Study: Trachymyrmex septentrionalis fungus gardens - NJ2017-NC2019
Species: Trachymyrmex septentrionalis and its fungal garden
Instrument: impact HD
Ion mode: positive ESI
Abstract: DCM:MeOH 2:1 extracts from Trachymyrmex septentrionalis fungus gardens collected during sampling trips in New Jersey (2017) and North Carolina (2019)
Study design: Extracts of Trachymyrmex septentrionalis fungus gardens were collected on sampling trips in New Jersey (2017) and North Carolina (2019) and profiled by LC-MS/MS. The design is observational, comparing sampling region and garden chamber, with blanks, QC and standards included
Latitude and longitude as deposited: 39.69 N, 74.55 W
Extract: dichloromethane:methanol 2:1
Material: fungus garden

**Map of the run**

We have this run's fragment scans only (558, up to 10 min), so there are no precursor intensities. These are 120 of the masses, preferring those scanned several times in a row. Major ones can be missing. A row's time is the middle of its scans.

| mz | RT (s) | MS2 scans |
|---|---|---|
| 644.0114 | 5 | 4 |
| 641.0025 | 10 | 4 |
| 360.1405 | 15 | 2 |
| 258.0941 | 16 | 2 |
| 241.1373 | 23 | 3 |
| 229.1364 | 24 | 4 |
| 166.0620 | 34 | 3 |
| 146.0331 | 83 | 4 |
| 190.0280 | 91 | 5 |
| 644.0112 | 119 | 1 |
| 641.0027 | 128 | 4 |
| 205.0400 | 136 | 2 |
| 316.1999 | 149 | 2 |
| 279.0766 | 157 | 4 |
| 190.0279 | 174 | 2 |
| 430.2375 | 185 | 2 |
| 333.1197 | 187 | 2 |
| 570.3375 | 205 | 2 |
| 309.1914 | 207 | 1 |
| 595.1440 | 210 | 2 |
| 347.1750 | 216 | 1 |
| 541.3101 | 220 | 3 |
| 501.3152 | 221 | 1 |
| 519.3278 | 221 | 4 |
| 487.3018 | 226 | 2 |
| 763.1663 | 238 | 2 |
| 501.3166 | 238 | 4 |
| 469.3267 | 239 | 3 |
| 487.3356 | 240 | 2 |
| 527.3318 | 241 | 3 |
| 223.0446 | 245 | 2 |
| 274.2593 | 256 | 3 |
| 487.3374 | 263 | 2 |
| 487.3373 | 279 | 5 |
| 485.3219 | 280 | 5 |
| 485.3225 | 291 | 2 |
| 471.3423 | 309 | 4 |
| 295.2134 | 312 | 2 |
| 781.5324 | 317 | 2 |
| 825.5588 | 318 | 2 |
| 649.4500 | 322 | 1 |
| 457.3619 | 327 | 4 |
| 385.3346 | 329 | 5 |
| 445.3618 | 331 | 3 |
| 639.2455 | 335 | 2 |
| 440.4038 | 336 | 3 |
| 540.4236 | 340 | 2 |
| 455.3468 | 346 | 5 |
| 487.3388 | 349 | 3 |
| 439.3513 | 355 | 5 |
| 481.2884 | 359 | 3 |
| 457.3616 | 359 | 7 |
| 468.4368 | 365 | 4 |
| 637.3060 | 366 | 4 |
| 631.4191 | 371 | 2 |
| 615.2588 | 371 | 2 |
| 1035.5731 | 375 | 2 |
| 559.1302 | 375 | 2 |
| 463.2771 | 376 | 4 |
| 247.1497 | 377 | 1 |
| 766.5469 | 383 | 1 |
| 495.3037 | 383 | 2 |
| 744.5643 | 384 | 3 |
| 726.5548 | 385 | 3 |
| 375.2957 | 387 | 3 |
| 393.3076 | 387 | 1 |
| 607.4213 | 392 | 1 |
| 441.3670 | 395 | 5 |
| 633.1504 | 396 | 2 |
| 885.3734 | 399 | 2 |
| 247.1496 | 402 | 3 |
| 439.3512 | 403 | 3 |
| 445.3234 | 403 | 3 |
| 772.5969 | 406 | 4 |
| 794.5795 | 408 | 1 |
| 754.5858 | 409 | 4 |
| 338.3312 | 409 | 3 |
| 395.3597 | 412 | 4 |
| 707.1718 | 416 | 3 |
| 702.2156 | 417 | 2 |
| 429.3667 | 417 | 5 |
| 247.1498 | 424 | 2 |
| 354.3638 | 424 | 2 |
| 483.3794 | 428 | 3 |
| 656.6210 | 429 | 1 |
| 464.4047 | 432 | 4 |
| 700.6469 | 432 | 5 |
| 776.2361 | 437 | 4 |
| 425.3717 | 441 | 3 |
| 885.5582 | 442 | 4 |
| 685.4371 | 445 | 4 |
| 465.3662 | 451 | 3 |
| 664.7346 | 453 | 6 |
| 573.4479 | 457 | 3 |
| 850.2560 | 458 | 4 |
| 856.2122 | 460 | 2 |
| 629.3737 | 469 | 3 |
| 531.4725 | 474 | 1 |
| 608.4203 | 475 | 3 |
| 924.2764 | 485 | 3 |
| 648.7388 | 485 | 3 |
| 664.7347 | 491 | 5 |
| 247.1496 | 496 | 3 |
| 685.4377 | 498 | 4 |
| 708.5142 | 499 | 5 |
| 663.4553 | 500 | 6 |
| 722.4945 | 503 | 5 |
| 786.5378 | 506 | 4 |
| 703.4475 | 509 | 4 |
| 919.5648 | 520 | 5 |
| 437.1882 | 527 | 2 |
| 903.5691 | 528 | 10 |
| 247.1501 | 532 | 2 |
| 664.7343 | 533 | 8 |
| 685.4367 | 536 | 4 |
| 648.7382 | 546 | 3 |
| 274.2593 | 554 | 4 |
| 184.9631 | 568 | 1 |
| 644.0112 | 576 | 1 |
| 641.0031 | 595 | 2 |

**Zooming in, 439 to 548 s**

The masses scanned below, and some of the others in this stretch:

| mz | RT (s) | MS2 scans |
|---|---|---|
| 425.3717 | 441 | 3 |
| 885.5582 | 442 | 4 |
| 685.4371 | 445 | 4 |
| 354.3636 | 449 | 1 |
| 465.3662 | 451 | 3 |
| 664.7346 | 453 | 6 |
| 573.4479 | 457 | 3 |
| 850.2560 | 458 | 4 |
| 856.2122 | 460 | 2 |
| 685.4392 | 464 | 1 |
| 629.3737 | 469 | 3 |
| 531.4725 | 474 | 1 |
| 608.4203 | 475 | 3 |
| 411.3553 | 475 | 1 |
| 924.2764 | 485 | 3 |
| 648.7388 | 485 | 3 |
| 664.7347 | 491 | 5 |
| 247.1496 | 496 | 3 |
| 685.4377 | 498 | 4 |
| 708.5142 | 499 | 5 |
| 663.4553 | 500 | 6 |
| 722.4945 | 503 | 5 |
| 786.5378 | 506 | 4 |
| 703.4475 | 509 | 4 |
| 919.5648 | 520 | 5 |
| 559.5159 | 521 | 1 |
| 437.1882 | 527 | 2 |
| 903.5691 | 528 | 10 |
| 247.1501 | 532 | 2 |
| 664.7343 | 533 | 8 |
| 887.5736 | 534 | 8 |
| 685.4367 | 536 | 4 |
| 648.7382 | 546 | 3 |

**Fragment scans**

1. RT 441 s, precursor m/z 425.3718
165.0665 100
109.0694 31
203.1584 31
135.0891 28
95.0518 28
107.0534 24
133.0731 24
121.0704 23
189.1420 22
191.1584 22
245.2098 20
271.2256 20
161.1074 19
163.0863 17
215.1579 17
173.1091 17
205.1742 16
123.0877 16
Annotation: Fragments with one fitting formula: 161.1074 C10H13N2+. No confident formula. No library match.

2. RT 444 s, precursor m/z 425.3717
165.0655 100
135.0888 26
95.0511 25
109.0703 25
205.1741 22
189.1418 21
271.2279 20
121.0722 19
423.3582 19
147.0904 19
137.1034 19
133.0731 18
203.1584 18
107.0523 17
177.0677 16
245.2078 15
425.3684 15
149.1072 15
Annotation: Fragments with one fitting formula: 165.0655 C8H9N2O2+, 149.1072 C9H13N2+. No confident formula. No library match.

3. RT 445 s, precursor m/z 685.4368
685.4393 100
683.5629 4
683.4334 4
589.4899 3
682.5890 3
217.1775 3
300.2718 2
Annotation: The ion is C42H63NaO4P+. This ion alone may not settle the call.

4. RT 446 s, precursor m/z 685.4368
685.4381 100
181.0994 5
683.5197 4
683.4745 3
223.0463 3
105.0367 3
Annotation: The ion is C42H63NaO4P+. This ion alone may not settle the call.

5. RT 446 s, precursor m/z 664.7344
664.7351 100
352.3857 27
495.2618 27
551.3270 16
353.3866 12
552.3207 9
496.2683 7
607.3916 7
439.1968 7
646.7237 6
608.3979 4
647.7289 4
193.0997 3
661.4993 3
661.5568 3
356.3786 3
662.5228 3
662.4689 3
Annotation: Precursor loses H2O to 646.7237. No confident formula. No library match.

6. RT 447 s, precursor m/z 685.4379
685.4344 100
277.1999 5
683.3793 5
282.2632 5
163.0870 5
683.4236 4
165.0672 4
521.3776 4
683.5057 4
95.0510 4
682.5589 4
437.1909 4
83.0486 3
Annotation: The ion is C42H63NaO4P+. This ion alone may not settle the call.

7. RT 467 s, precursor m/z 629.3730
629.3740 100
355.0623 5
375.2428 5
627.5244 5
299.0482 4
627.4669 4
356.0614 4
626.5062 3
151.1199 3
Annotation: Best ion formula, uncertain: C38H55NaO4P+. This ion alone may not settle the call.

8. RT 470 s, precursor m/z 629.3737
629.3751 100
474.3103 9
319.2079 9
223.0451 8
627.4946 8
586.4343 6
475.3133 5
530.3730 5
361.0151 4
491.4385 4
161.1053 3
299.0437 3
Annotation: Best ion formula, uncertain: C38H55NaO4P+. This ion alone may not settle the call.

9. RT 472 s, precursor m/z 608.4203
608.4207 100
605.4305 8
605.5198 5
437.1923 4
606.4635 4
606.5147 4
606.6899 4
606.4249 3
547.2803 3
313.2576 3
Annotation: Best ion formula, uncertain: C36H60NNaO3P+. This ion alone may not settle the call.

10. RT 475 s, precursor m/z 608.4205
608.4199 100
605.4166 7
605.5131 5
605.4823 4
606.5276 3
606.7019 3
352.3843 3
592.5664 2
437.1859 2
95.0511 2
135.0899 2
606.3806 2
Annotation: Best ion formula, uncertain: C36H60NNaO3P+. This ion alone may not settle the call.

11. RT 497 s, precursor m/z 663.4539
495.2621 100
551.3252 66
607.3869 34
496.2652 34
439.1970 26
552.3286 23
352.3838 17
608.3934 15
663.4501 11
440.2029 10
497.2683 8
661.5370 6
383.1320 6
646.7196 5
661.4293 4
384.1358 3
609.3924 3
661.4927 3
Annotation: The ion is C42H64O4P+. This scan alone may not settle the call.

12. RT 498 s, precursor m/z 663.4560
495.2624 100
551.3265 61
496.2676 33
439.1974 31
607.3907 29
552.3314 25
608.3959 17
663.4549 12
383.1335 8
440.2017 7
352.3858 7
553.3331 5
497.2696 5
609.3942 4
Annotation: The ion is C42H64O4P+. This scan alone may not settle the call.

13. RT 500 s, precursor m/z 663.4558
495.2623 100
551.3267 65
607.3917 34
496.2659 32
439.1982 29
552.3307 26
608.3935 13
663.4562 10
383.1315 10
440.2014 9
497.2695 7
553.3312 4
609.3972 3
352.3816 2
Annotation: The ion is C42H64O4P+. This scan alone may not settle the call.

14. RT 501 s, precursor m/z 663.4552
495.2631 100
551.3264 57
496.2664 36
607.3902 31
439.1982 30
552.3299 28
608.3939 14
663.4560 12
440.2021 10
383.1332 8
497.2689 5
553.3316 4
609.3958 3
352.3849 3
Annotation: The ion is C42H64O4P+. This scan alone may not settle the call.

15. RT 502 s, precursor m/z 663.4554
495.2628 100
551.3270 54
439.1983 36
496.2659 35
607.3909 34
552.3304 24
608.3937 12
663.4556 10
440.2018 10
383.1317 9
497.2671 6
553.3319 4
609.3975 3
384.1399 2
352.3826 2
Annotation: Putatively Tris(2,4-di-tert-butylphenyl)phosphate (C42H63O4P, [M+H]+): CC(C)(C)c1ccc(OP(=O)(Oc2ccc(C(C)(C)C)cc2C(C)(C)C)Oc2ccc(C(C)(C)C)cc2C(C)(C)C)c(C(C)(C)C)c1. Belongs to Organic acids and derivatives / Organic phosphoric acids and derivatives.
Peaks: 551.3270: C34H48O4P+ | 607.3909: C38H56O4P+ (C4H8 lost) | 663.4556: C42H64O4P+ (precursor)

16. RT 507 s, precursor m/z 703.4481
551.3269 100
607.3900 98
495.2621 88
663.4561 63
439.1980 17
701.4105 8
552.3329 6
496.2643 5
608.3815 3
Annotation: Best ion formula, uncertain: C42H65NaO5P+. Estimated probability 0.87.
Peaks: 495.2621: C28H41NaO4P+

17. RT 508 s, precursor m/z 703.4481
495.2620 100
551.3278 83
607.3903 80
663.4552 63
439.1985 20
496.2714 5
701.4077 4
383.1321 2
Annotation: Best ion formula, uncertain: C42H65NaO5P+. Estimated probability 0.87.
Peaks: 495.2620: C28H41NaO4P+ | 551.3278: C34H48O4P+ | 663.4552: C42H64O4P+ (HNaO lost)

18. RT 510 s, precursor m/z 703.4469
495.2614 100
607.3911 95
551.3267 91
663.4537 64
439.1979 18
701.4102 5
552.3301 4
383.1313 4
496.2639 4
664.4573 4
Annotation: Best ion formula, uncertain: C42H65NaO5P+. Estimated probability 0.87.
Peaks: 551.3267: C32H49NaO4P+ | 607.3911: C38H56O4P+ (C4H9NaO lost) | 663.4537: C42H64O4P+ (HNaO lost)

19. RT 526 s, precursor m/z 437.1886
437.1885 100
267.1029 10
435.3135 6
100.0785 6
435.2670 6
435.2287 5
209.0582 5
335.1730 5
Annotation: Best ion formula, uncertain: C25H29N2O3S+. This scan alone may not settle the call.

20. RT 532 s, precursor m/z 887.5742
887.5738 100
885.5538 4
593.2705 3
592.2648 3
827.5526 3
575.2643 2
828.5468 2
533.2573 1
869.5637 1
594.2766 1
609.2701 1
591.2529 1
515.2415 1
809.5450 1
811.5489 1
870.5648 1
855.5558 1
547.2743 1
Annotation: Precursor loses H2O to 869.5637, C2H4O2 to 827.5526. No confident formula. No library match.

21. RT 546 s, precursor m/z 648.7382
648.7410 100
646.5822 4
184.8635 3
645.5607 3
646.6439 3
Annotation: Likely inorganic or metal-containing ion. Estimated probability 0.65.

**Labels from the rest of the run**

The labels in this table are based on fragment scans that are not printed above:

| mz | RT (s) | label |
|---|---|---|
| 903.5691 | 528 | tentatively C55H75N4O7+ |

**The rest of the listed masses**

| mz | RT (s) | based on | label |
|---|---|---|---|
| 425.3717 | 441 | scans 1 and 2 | not assigned |
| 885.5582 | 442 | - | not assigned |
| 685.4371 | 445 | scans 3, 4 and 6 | probably C42H63NaO4P+ |
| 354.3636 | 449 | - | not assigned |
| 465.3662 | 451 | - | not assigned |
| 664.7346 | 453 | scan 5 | not assigned |
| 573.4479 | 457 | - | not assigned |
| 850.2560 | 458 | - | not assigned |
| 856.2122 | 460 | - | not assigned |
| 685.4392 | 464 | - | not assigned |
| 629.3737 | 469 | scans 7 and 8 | tentatively C38H55NaO4P+ |
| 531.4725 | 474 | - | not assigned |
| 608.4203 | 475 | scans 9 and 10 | tentatively C36H60NNaO3P+ |
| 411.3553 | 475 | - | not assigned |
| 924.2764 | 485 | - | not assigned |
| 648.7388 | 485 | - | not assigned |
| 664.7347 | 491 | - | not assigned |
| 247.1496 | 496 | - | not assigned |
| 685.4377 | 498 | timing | probably [M+Na]+ of the molecule that gives 663.4553 (putatively Tris(2,4-di-tert-butylphenyl)phosphate), usually a lab contaminant |
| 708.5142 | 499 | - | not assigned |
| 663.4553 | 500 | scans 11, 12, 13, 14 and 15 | putatively Tris(2,4-di-tert-butylphenyl)phosphate, C42H63O4P [M+H]+, usually a lab contaminant |
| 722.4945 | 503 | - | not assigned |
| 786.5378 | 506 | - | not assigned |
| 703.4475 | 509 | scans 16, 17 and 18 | tentatively C42H65NaO5P+ |
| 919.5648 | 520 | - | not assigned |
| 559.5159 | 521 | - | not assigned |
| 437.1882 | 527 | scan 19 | tentatively C25H29N2O3S+ |
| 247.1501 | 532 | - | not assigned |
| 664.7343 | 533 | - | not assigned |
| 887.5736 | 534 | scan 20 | not assigned |
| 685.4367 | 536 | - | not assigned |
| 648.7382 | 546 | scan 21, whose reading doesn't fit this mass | not assigned |

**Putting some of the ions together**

- At 500 s, 2 masses probably come from one molecule, putatively Tris(2,4-di-tert-butylphenyl)phosphate (C42H63O4P), usually a lab contaminant: 663.4553 [M+H]+ and 685.4377 [M+Na]+.